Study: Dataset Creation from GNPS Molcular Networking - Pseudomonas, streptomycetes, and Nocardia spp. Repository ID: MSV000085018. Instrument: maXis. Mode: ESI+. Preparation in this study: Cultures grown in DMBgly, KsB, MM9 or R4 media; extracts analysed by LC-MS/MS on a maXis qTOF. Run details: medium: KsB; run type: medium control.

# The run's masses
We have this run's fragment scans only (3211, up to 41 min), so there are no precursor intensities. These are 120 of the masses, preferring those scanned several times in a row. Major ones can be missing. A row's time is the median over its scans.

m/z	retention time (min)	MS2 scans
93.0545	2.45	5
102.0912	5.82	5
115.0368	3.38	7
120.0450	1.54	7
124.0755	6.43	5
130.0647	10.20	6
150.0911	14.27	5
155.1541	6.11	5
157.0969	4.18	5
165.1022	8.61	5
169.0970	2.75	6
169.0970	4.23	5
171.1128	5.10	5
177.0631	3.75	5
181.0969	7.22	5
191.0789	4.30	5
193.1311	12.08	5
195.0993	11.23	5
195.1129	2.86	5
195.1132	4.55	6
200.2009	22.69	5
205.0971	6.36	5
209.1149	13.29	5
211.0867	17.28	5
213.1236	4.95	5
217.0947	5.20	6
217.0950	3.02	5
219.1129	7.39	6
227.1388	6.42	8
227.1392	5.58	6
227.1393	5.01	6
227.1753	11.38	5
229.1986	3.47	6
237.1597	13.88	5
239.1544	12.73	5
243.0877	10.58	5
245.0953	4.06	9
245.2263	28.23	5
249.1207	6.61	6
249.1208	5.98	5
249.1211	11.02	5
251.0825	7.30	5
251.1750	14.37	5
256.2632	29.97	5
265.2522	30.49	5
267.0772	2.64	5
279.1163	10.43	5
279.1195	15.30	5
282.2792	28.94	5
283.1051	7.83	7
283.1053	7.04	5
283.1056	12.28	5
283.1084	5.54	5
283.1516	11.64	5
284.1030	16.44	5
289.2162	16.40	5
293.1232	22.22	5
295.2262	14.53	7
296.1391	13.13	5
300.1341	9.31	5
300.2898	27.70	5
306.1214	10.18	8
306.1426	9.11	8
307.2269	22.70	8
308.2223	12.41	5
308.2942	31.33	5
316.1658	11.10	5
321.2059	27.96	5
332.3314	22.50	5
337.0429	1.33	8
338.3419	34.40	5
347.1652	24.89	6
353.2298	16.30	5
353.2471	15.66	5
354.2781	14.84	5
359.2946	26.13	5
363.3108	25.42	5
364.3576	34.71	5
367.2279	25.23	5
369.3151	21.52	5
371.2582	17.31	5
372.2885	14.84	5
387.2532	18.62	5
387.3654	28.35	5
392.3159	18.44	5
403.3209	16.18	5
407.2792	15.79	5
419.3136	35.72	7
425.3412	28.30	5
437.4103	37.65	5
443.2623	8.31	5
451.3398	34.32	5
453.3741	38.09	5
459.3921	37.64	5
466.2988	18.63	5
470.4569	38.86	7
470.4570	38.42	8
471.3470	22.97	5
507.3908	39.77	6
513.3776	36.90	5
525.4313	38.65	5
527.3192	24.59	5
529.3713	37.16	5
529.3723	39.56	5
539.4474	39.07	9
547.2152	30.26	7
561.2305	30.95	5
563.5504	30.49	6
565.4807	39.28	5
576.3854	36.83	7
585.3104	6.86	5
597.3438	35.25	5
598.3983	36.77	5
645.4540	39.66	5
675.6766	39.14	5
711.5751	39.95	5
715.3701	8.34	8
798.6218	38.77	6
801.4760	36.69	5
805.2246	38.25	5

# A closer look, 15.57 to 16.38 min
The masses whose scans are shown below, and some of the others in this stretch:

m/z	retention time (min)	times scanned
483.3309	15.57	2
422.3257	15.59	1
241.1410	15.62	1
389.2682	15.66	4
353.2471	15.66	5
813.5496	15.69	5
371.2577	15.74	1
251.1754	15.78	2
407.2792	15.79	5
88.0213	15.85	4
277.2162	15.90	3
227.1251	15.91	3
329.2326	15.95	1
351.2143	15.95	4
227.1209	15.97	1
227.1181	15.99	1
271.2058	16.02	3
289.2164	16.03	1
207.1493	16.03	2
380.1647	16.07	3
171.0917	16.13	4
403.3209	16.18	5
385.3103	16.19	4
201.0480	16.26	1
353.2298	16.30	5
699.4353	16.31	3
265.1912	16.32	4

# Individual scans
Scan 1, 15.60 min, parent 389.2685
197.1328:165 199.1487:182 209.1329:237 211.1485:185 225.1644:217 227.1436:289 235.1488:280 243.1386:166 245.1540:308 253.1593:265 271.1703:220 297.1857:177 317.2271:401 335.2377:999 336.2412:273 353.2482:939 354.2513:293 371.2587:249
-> Ion formula C24H37O4+; adduct and structure open. May be an in-source fragment. Estimated probability 1.00.
Assigned peaks: 197.1328 C15H17+ | 199.1487 C15H19+ | 209.1329 C16H17+ | 211.1485 C16H19+ | 225.1644 C17H21+ | 227.1436 C16H19O+ | 243.1386 C16H19O2+ | 245.1540 C16H21O2+ | 271.1703 C18H23O2+ | 317.2271 C24H29+ | 335.2377 C24H31O+ (loss of 3 H2O) | 353.2482 C24H33O2+ (loss of 2 H2O) | 371.2587 C24H35O3+ (loss of H2O)

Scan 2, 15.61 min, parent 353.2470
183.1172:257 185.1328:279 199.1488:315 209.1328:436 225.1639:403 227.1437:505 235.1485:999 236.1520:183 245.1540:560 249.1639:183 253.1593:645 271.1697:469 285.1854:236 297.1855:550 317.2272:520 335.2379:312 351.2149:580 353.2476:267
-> Ion formula C24H33O2+; adduct and structure open. Estimated probability 1.00. Class: Steroids and steroid derivatives. May be an in-source fragment.
Assigned peaks: 183.1172 C14H15+ | 185.1328 C14H17+ | 199.1488 C15H19+ | 209.1328 C16H17+ | 225.1639 C17H21+ | 227.1437 C16H19O+ | 235.1485 C18H19+ | 245.1540 C16H21O2+ | 249.1639 C19H21+ | 253.1593 C18H21O+ | 271.1697 C18H23O2+ (loss of C6H10) | 285.1854 C19H25O2+ (loss of C5H8) | 297.1855 C20H25O2+ (loss of C4H8) | 317.2272 C24H29+ (loss of 2 H2O) | 335.2379 C24H31O+ (loss of H2O) | 353.2476 C24H33O2+ precursor

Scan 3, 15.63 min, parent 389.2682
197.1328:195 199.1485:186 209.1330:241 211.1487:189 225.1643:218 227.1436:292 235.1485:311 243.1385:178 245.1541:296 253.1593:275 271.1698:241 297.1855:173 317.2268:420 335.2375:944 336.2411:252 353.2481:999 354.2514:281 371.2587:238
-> Ion formula C24H37O4+; adduct and structure open. May be an in-source fragment. Estimated probability 1.00.
Assigned peaks: 197.1328 C15H17+ | 199.1485 C15H19+ | 209.1330 C16H17+ | 211.1487 C16H19+ | 225.1643 C17H21+ | 227.1436 C16H19O+ | 243.1385 C16H19O2+ | 245.1541 C16H21O2+ | 271.1698 C18H23O2+ | 317.2268 C24H29+ | 335.2375 C24H31O+ (loss of 3 H2O) | 353.2481 C24H33O2+ (loss of 2 H2O) | 371.2587 C24H35O3+ (loss of H2O)

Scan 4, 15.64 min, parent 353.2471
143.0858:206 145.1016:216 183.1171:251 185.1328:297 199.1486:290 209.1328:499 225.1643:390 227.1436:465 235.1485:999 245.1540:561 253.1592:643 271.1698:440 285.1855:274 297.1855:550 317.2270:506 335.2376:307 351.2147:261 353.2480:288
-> Ion formula C24H33O2+; adduct and structure open. May be an in-source fragment. Estimated probability 1.00.
Assigned peaks: 143.0858 C11H11+ | 145.1016 C11H13+ | 183.1171 C14H15+ | 185.1328 C14H17+ | 199.1486 C15H19+ | 209.1328 C16H17+ | 225.1643 C17H21+ | 227.1436 C16H19O+ | 235.1485 C18H19+ | 245.1540 C16H21O2+ | 253.1592 C18H21O+ | 271.1698 C18H23O2+ (loss of C6H10) | 285.1855 C19H25O2+ (loss of C5H8) | 297.1855 C20H25O2+ (loss of C4H8) | 317.2270 C24H29+ (loss of 2 H2O) | 335.2376 C24H31O+ (loss of H2O) | 353.2480 C24H33O2+ precursor

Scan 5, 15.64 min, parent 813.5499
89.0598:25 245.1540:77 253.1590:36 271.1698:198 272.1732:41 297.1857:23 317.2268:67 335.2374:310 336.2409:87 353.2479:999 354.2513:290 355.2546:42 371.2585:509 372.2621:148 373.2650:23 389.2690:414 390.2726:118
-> Ion formula C48H77O10+; adduct and structure open. Estimated probability 1.00. Class: Steroids and steroid derivatives.
Assigned peaks: 245.1540 C16H21O2+ | 271.1698 C18H23O2+ | 317.2268 C24H29+ | 335.2374 C24H31O+ | 353.2479 C24H33O2+ | 371.2585 C24H35O3+ | 389.2690 C24H37O4+

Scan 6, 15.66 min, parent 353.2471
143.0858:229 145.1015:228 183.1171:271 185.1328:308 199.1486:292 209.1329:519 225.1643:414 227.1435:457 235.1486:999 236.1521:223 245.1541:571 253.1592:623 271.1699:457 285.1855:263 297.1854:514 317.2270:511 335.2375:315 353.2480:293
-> Ion formula C24H33O2+; adduct and structure open. May be an in-source fragment. Estimated probability 1.00.
Assigned peaks: 143.0858 C11H11+ | 145.1015 C11H13+ | 183.1171 C14H15+ | 185.1328 C14H17+ | 199.1486 C15H19+ | 209.1329 C16H17+ | 225.1643 C17H21+ | 227.1435 C16H19O+ | 235.1486 C18H19+ | 245.1541 C16H21O2+ | 253.1592 C18H21O+ | 271.1699 C18H23O2+ (loss of C6H10) | 285.1855 C19H25O2+ (loss of C5H8) | 297.1854 C20H25O2+ (loss of C4H8) | 317.2270 C24H29+ (loss of 2 H2O) | 335.2375 C24H31O+ (loss of H2O) | 353.2480 C24H33O2+ precursor

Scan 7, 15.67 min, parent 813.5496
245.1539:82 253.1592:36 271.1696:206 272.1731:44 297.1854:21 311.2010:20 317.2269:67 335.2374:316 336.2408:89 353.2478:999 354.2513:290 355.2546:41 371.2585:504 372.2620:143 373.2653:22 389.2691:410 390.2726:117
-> Ion formula C48H77O10+; adduct and structure open. Estimated probability 1.00.
Assigned peaks: 245.1539 C16H21O2+ | 271.1696 C18H23O2+ | 317.2269 C24H29+ | 335.2374 C24H31O+ | 353.2478 C24H33O2+ | 371.2585 C24H35O3+ | 389.2691 C24H37O4+

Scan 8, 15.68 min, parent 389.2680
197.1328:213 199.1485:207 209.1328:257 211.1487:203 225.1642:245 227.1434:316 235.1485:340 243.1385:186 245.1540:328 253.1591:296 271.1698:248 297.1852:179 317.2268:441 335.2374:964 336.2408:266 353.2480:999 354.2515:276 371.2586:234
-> Ion formula C24H37O4+; adduct and structure open. May be an in-source fragment. Estimated probability 1.00.
Assigned peaks: 197.1328 C15H17+ | 199.1485 C15H19+ | 209.1328 C16H17+ | 211.1487 C16H19+ | 225.1642 C17H21+ | 227.1434 C16H19O+ | 243.1385 C16H19O2+ | 245.1540 C16H21O2+ | 271.1698 C18H23O2+ | 317.2268 C24H29+ | 335.2374 C24H31O+ (loss of 3 H2O) | 353.2480 C24H33O2+ (loss of 2 H2O) | 371.2586 C24H35O3+ (loss of H2O)

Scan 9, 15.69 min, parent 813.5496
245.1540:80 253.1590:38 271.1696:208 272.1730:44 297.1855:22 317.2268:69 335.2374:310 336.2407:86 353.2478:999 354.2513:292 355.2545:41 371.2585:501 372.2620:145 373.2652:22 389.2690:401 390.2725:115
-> Ion formula C48H77O10+; adduct and structure open. Estimated probability 1.00.
Assigned peaks: 245.1540 C16H21O2+ | 271.1696 C18H23O2+ | 317.2268 C24H29+ | 335.2374 C24H31O+ | 353.2478 C24H33O2+ | 371.2585 C24H35O3+ | 389.2690 C24H37O4+

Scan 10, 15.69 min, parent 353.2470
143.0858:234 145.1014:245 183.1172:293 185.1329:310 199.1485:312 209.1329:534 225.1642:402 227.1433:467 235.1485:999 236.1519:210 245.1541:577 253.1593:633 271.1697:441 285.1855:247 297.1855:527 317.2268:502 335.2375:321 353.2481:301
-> Ion formula C24H33O2+; adduct and structure open. May be an in-source fragment. Estimated probability 1.00.
Assigned peaks: 143.0858 C11H11+ | 145.1014 C11H13+ | 183.1172 C14H15+ | 185.1329 C14H17+ | 199.1485 C15H19+ | 209.1329 C16H17+ | 225.1642 C17H21+ | 227.1433 C16H19O+ | 235.1485 C18H19+ | 245.1541 C16H21O2+ | 253.1593 C18H21O+ | 271.1697 C18H23O2+ (loss of C6H10) | 285.1855 C19H25O2+ (loss of C5H8) | 297.1855 C20H25O2+ (loss of C4H8) | 317.2268 C24H29+ (loss of 2 H2O) | 335.2375 C24H31O+ (loss of H2O) | 353.2481 C24H33O2+ precursor

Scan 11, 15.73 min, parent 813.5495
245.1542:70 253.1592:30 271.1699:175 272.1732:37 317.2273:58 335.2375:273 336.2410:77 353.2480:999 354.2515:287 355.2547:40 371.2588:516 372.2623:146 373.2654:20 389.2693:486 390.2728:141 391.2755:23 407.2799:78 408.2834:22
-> Ion formula C48H77O10+; adduct and structure open. Estimated probability 1.00.
Assigned peaks: 245.1542 C16H21O2+ | 271.1699 C18H23O2+ | 317.2273 C24H29+ | 335.2375 C24H31O+ | 353.2480 C24H33O2+ | 371.2588 C24H35O3+ | 389.2693 C24H37O4+ | 407.2799 C24H39O5+

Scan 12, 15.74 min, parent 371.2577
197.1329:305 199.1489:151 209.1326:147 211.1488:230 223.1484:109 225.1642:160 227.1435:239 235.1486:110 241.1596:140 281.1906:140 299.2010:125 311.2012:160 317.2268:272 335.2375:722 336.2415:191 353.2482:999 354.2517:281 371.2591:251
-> Ion formula C24H35O3+; adduct and structure open. Estimated probability 1.00. Class: Steroids and steroid derivatives. May be an in-source fragment.
Assigned peaks: 197.1329 C15H17+ | 199.1489 C15H19+ | 209.1326 C16H17+ | 211.1488 C16H19+ | 223.1484 C17H19+ | 225.1642 C17H21+ | 227.1435 C16H19O+ | 241.1596 C17H21O+ | 281.1906 C20H25O+ (loss of C4H10O2) | 299.2010 C20H27O2+ (loss of C4H8O) | 311.2012 C21H27O2+ (loss of C3H8O) | 317.2268 C24H29+ (loss of 3 H2O) | 335.2375 C24H31O+ (loss of 2 H2O) | 353.2482 C24H33O2+ (loss of H2O) | 371.2591 C24H35O3+ precursor

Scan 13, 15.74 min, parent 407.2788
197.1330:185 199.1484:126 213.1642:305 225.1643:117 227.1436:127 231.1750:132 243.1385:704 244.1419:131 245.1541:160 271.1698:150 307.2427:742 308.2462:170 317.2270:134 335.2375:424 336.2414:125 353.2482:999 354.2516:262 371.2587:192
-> C24H38O5, [M+H]+: 3-alpha-7-beta-12-keto or an isomer (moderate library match). CC(CCC(=O)O)C1CCC2C3C(O)CC4CC(O)CCC4(C)C3CC(=O)C12C.
Assigned peaks: 197.1330 C15H17+ | 199.1484 C15H19+ | 213.1642 C16H21+ | 231.1750 C16H23O+ | 245.1541 C16H21O2+ | 307.2427 C23H31+ | 317.2270 C24H29+ | 335.2375 C24H31O+ | 353.2482 C24H33O2+ (loss of 3 H2O) | 371.2587 C24H35O3+ (loss of 2 H2O)

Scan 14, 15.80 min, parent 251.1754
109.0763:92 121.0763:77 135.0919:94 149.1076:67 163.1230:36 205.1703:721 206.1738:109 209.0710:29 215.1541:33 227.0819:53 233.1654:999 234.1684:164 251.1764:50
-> C14H23N2O2+; most likely C14H22N2O2 as [M+H]+. No structure assigned. Estimated probability 0.97.
Assigned peaks: 109.0763 C6H9N2+ | 121.0763 C7H9N2+ | 135.0919 C8H11N2+ | 149.1076 C9H13N2+ | 205.1703 C13H21N2+ (loss of CH2O2) | 233.1654 C14H21N2O+ (loss of H2O) | 251.1764 C14H23N2O2+ precursor

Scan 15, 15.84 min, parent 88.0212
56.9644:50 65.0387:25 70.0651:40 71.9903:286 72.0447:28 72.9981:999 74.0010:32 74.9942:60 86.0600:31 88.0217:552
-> C3H6NS+; most likely C3H5NS as [M+H]+. No structure assigned. Estimated probability 0.96.
Assigned peaks: 71.9903 C2H2NS+ (loss of CH4) | 88.0217 C3H6NS+ precursor
Possible structures for C3H5NS [M+H]+ (probability): 31% (methylthio)acetonitrile, CSCC#N | 69% other

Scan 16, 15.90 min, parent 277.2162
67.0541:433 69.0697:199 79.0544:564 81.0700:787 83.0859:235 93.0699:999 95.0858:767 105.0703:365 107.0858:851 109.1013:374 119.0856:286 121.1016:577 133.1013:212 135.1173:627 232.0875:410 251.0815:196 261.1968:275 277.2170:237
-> Ion formula C18H29O2+; adduct and structure open. Estimated probability 1.00.
Assigned peaks: 67.0541 C5H7+ | 69.0697 C5H9+ | 79.0544 C6H7+ | 81.0700 C6H9+ | 83.0859 C6H11+ | 93.0699 C7H9+ | 95.0858 C7H11+ | 105.0703 C8H9+ | 107.0858 C8H11+ | 109.1013 C8H13+ | 119.0856 C9H11+ | 121.1016 C9H13+ | 133.1013 C10H13+ | 135.1173 C10H15+ | 277.2170 C18H29O2+ precursor

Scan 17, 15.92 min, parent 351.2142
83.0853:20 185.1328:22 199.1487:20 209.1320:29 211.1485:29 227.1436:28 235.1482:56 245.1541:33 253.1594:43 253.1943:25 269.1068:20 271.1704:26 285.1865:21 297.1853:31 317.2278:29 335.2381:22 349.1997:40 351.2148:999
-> Ion formula C18H32NaO5+; adduct and structure open. This ion alone may not settle the call.

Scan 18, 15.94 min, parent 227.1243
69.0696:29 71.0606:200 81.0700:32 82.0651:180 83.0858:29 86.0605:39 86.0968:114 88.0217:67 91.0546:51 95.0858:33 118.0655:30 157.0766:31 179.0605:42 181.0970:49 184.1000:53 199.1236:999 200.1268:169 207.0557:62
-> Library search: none. No formula scored well.

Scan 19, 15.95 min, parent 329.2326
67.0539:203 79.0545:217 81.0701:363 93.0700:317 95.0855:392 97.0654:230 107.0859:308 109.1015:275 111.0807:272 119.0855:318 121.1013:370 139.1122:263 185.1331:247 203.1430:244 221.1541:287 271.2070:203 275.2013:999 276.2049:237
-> Ion formula C18H33O5+; adduct and structure open. Estimated probability 1.00.
Assigned peaks: 67.0539 C5H7+ | 79.0545 C6H7+ | 81.0701 C6H9+ | 93.0700 C7H9+ | 95.0855 C7H11+ | 97.0654 C6H9O+ | 107.0859 C8H11+ | 109.1015 C8H13+ | 111.0807 C7H11O+ | 119.0855 C9H11+ | 121.1013 C9H13+ | 139.1122 C9H15O+ | 275.2013 C18H27O2+ (loss of 3 H2O)

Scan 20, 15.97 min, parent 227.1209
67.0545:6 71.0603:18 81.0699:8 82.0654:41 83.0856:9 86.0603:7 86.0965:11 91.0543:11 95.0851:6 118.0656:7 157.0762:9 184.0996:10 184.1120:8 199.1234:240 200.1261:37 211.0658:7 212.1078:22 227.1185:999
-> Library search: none. No formula scored well. Small ions: 82.0654 C5H8N+, 71.0603 C3H7N2+.

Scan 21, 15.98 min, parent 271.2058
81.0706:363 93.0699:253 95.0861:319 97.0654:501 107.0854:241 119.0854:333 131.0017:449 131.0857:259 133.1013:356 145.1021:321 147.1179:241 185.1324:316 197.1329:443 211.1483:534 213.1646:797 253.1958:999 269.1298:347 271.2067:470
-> Ion formula C19H27O+; adduct and structure open. Estimated probability 1.00.
Assigned peaks: 81.0706 C6H9+ | 93.0699 C7H9+ | 95.0861 C7H11+ | 97.0654 C6H9O+ | 107.0854 C8H11+ | 119.0854 C9H11+ | 131.0857 C10H11+ | 133.1013 C10H13+ | 145.1021 C11H13+ | 147.1179 C11H15+ | 185.1324 C14H17+ (loss of C5H10O) | 197.1329 C15H17+ (loss of C4H10O) | 211.1483 C16H19+ (loss of C3H8O) | 213.1646 C16H21+ (loss of C3H6O) | 253.1958 C19H25+ (loss of H2O) | 271.2067 C19H27O+ precursor

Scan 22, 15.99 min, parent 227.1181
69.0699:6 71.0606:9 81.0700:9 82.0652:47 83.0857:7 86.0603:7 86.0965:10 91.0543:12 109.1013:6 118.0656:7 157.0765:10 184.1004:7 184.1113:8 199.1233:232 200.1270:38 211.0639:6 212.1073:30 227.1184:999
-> Tentative composition C14H15N2O+. Estimated probability 0.82.
Assigned peaks: 71.0606 C3H7N2+ | 82.0652 C5H8N+ | 91.0543 C7H7+ | 157.0765 C10H9N2+ (loss of C4H6O) | 199.1233 C13H15N2+ (loss of CO) | 227.1184 C14H15N2O+ precursor

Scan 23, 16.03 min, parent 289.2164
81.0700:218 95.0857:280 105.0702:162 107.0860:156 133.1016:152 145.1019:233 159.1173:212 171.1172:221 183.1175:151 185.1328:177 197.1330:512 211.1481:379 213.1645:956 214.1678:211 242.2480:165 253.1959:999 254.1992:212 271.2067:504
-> [M+H]+ of C19H28O2; a weak lead is Dehydroepiandrosterone, CC12CCC3C(CC=C4CC(O)CCC43C)C1CCC2=O or something close to it. Estimated probability 0.56. Class: Steroids and steroid derivatives.
Assigned peaks: 81.0700 C6H9+ | 95.0857 C7H11+ | 105.0702 C8H9+ | 107.0860 C8H11+ | 133.1016 C10H13+ | 145.1019 C11H13+ | 159.1173 C12H15+ | 171.1172 C13H15+ | 185.1328 C14H17+ | 211.1481 C16H19+ | 213.1645 C16H21+ (loss of C3H8O2) | 253.1959 C19H25+ (loss of 2 H2O) | 271.2067 C19H27O+ (loss of H2O)
Possible structures for C19H28O2 [M+H]+ (probability): 40% Dehydroepiandrosterone, CC12CCC3C(CC=C4CC(O)CCC43C)C1CCC2=O | 6% CC12CCC3C(CC=C4CCC(O)CC43C)C1CCC2=O | 54% other

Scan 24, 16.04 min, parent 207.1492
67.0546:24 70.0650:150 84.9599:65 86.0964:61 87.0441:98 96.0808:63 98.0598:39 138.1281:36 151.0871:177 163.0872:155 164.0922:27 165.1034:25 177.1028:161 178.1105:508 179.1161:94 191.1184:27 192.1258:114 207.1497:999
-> Ion formula C12H19N2O+; adduct and structure open. Estimated probability 0.97.
Assigned peaks: 67.0546 C5H7+ | 70.0650 C4H8N+ | 86.0964 C5H12N+ | 96.0808 C6H10N+ | 98.0598 C5H8NO+ | 138.1281 C9H16N+ (loss of C3H3NO) | 151.0871 C8H11N2O+ (loss of C4H8) | 163.0872 C9H11N2O+ (loss of C3H8) | 165.1034 C9H13N2O+ (loss of C3H6) | 177.1028 C10H13N2O+ (loss of C2H6) | 178.1105 C10H14N2O+• | 191.1184 C11H15N2O+ (loss of CH4) | 192.1258 C11H16N2O+• | 207.1497 C12H19N2O+ precursor

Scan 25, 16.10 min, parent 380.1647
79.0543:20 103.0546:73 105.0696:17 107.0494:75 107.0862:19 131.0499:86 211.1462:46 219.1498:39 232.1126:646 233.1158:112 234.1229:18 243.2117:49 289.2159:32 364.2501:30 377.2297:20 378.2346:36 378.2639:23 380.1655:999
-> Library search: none. No formula scored well. Small ions: 107.0494 C7H7O+, 103.0546 C8H7+.

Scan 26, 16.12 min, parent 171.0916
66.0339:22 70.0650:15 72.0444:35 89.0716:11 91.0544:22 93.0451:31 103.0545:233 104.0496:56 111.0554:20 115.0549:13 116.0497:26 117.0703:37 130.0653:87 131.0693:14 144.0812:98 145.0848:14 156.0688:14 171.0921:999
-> Ion formula C11H11N2+; adduct and structure open. Estimated probability 1.00.
Assigned peaks: 66.0339 C4H4N+ | 91.0544 C7H7+ (loss of C4H4N2) | 93.0451 C5H5N2+ (loss of C6H6) | 103.0545 C8H7+ (loss of C3H4N2) | 104.0496 C7H6N+ (loss of C4H5N) | 115.0549 C9H7+ (loss of C2H4N2) | 116.0497 C8H6N+ (loss of C3H5N) | 117.0703 C9H9+ (loss of C2H2N2) | 130.0653 C9H8N+ (loss of C2H3N) | 144.0812 C10H10N+ (loss of HCN) | 171.0921 C11H11N2+ precursor

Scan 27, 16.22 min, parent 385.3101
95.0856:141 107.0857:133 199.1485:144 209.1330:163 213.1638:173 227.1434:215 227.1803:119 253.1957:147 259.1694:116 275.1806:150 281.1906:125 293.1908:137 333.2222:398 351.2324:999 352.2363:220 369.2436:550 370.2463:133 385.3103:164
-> Ion formula C26H41O2+; adduct and structure open. This ion alone may not settle the call. Much of the strong signal is not assigned to this ion.

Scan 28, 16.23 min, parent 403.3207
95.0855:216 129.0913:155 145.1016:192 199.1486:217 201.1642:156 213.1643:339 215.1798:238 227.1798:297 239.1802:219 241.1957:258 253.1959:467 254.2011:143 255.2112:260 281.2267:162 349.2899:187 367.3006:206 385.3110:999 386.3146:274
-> Ion formula C26H43O3+; adduct and structure open. Estimated probability 1.00.
Assigned peaks: 95.0855 C7H11+ | 129.0913 C7H13O2+ | 145.1016 C11H13+ | 199.1486 C15H19+ | 201.1642 C15H21+ | 213.1643 C16H21+ | 215.1798 C16H23+ | 227.1798 C17H23+ | 241.1957 C18H25+ | 255.2112 C19H27+ | 349.2899 C26H37+ (loss of 3 H2O) | 367.3006 C26H39O+ (loss of 2 H2O) | 385.3110 C26H41O2+ (loss of H2O)

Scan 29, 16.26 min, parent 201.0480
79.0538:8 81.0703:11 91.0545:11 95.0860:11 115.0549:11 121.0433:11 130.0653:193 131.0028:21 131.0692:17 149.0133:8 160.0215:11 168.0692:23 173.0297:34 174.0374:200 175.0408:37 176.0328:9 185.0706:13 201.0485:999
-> C11H9N2S+; most likely C11H8N2S as [M+H]+. No structure assigned. Estimated probability 0.94.
Assigned peaks: 91.0545 C7H7+ | 115.0549 C9H7+ (loss of C2H2N2S) | 130.0653 C9H8N+ (loss of C2HNS) | 160.0215 C9H6NS+ (loss of C2H3N) | 168.0692 C11H8N2+• | 173.0297 C10H7NS+• | 174.0374 C10H8NS+ (loss of HCN) | 201.0485 C11H9N2S+ precursor
Possible structures for C11H8N2S [M+H]+ (probability): 12% 5-(1H-indol-3-yl)-1,3-thiazole, c1ccc2c(-c3cncs3)c[nH]c2c1 | 4% 5-(1H-indol-2-yl)-1,3-thiazole, c1ccc2[nH]c(-c3cncs3)cc2c1 | 84% other

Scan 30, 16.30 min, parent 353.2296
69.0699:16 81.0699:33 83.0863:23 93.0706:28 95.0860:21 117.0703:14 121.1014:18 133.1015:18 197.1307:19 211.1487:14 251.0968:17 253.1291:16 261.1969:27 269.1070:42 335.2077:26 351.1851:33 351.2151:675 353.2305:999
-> Tentative composition C18H34NaO5+.

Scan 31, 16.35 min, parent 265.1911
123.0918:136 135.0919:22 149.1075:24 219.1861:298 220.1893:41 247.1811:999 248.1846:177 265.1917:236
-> Ion formula C15H25N2O2+; adduct and structure open. Estimated probability 1.00.
Assigned peaks: 123.0918 C7H11N2+ | 219.1861 C14H23N2+ (loss of CH2O2) | 247.1811 C15H23N2O+ (loss of H2O) | 265.1917 C15H25N2O2+ precursor

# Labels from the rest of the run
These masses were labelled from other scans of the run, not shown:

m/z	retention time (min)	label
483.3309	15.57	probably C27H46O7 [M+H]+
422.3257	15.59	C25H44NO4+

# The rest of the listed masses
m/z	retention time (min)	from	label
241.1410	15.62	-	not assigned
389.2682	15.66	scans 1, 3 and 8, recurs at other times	C24H37O4+ (perhaps background, or a peak's tail)
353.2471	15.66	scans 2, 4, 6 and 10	C24H33O2+
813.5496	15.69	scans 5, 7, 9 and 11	C48H77O10+
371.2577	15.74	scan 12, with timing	probably [M+H-2H2O]+ of the molecule that gives 407.2792 (tentatively 3-alpha-7-beta-12-keto or an isomer)
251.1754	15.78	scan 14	probably C14H22N2O2 [M+H]+
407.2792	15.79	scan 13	tentatively 3-alpha-7-beta-12-keto or an isomer, C24H38O5 [M+H]+
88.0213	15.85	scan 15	probably C3H5NS [M+H]+
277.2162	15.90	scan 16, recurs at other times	C18H29O2+ (perhaps background, or a peak's tail)
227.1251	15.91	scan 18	not assigned
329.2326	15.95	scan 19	C18H33O5+
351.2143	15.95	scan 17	probably C18H32NaO5+
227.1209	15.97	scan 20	not assigned
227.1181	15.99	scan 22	tentatively C14H15N2O+
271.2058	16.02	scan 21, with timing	probably [M+H-H2O]+ of the molecule that gives 289.2164 (tentatively Dehydroepiandrosterone or an isomer)
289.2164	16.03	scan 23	tentatively Dehydroepiandrosterone or an isomer, C19H28O2 [M+H]+
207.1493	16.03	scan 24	C12H19N2O+
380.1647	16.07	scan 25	not assigned
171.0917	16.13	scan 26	C11H11N2+
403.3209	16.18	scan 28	C26H43O3+
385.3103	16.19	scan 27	probably C26H41O2+ (the spectrum may be mixed)
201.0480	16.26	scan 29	probably C11H8N2S [M+H]+
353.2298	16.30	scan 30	tentatively C18H34NaO5+
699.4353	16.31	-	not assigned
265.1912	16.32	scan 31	C15H25N2O2+

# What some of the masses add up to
- At 15.79 min, 2 masses probably come from one molecule, tentatively 3-alpha-7-beta-12-keto or an isomer (C24H38O5): 407.2792 [M+H]+ and 371.2577 [M+H-2H2O]+.
- At 16.03 min, 2 masses probably come from one molecule, tentatively Dehydroepiandrosterone or an isomer (C19H28O2): 289.2164 [M+H]+ and 271.2058 [M+H-H2O]+.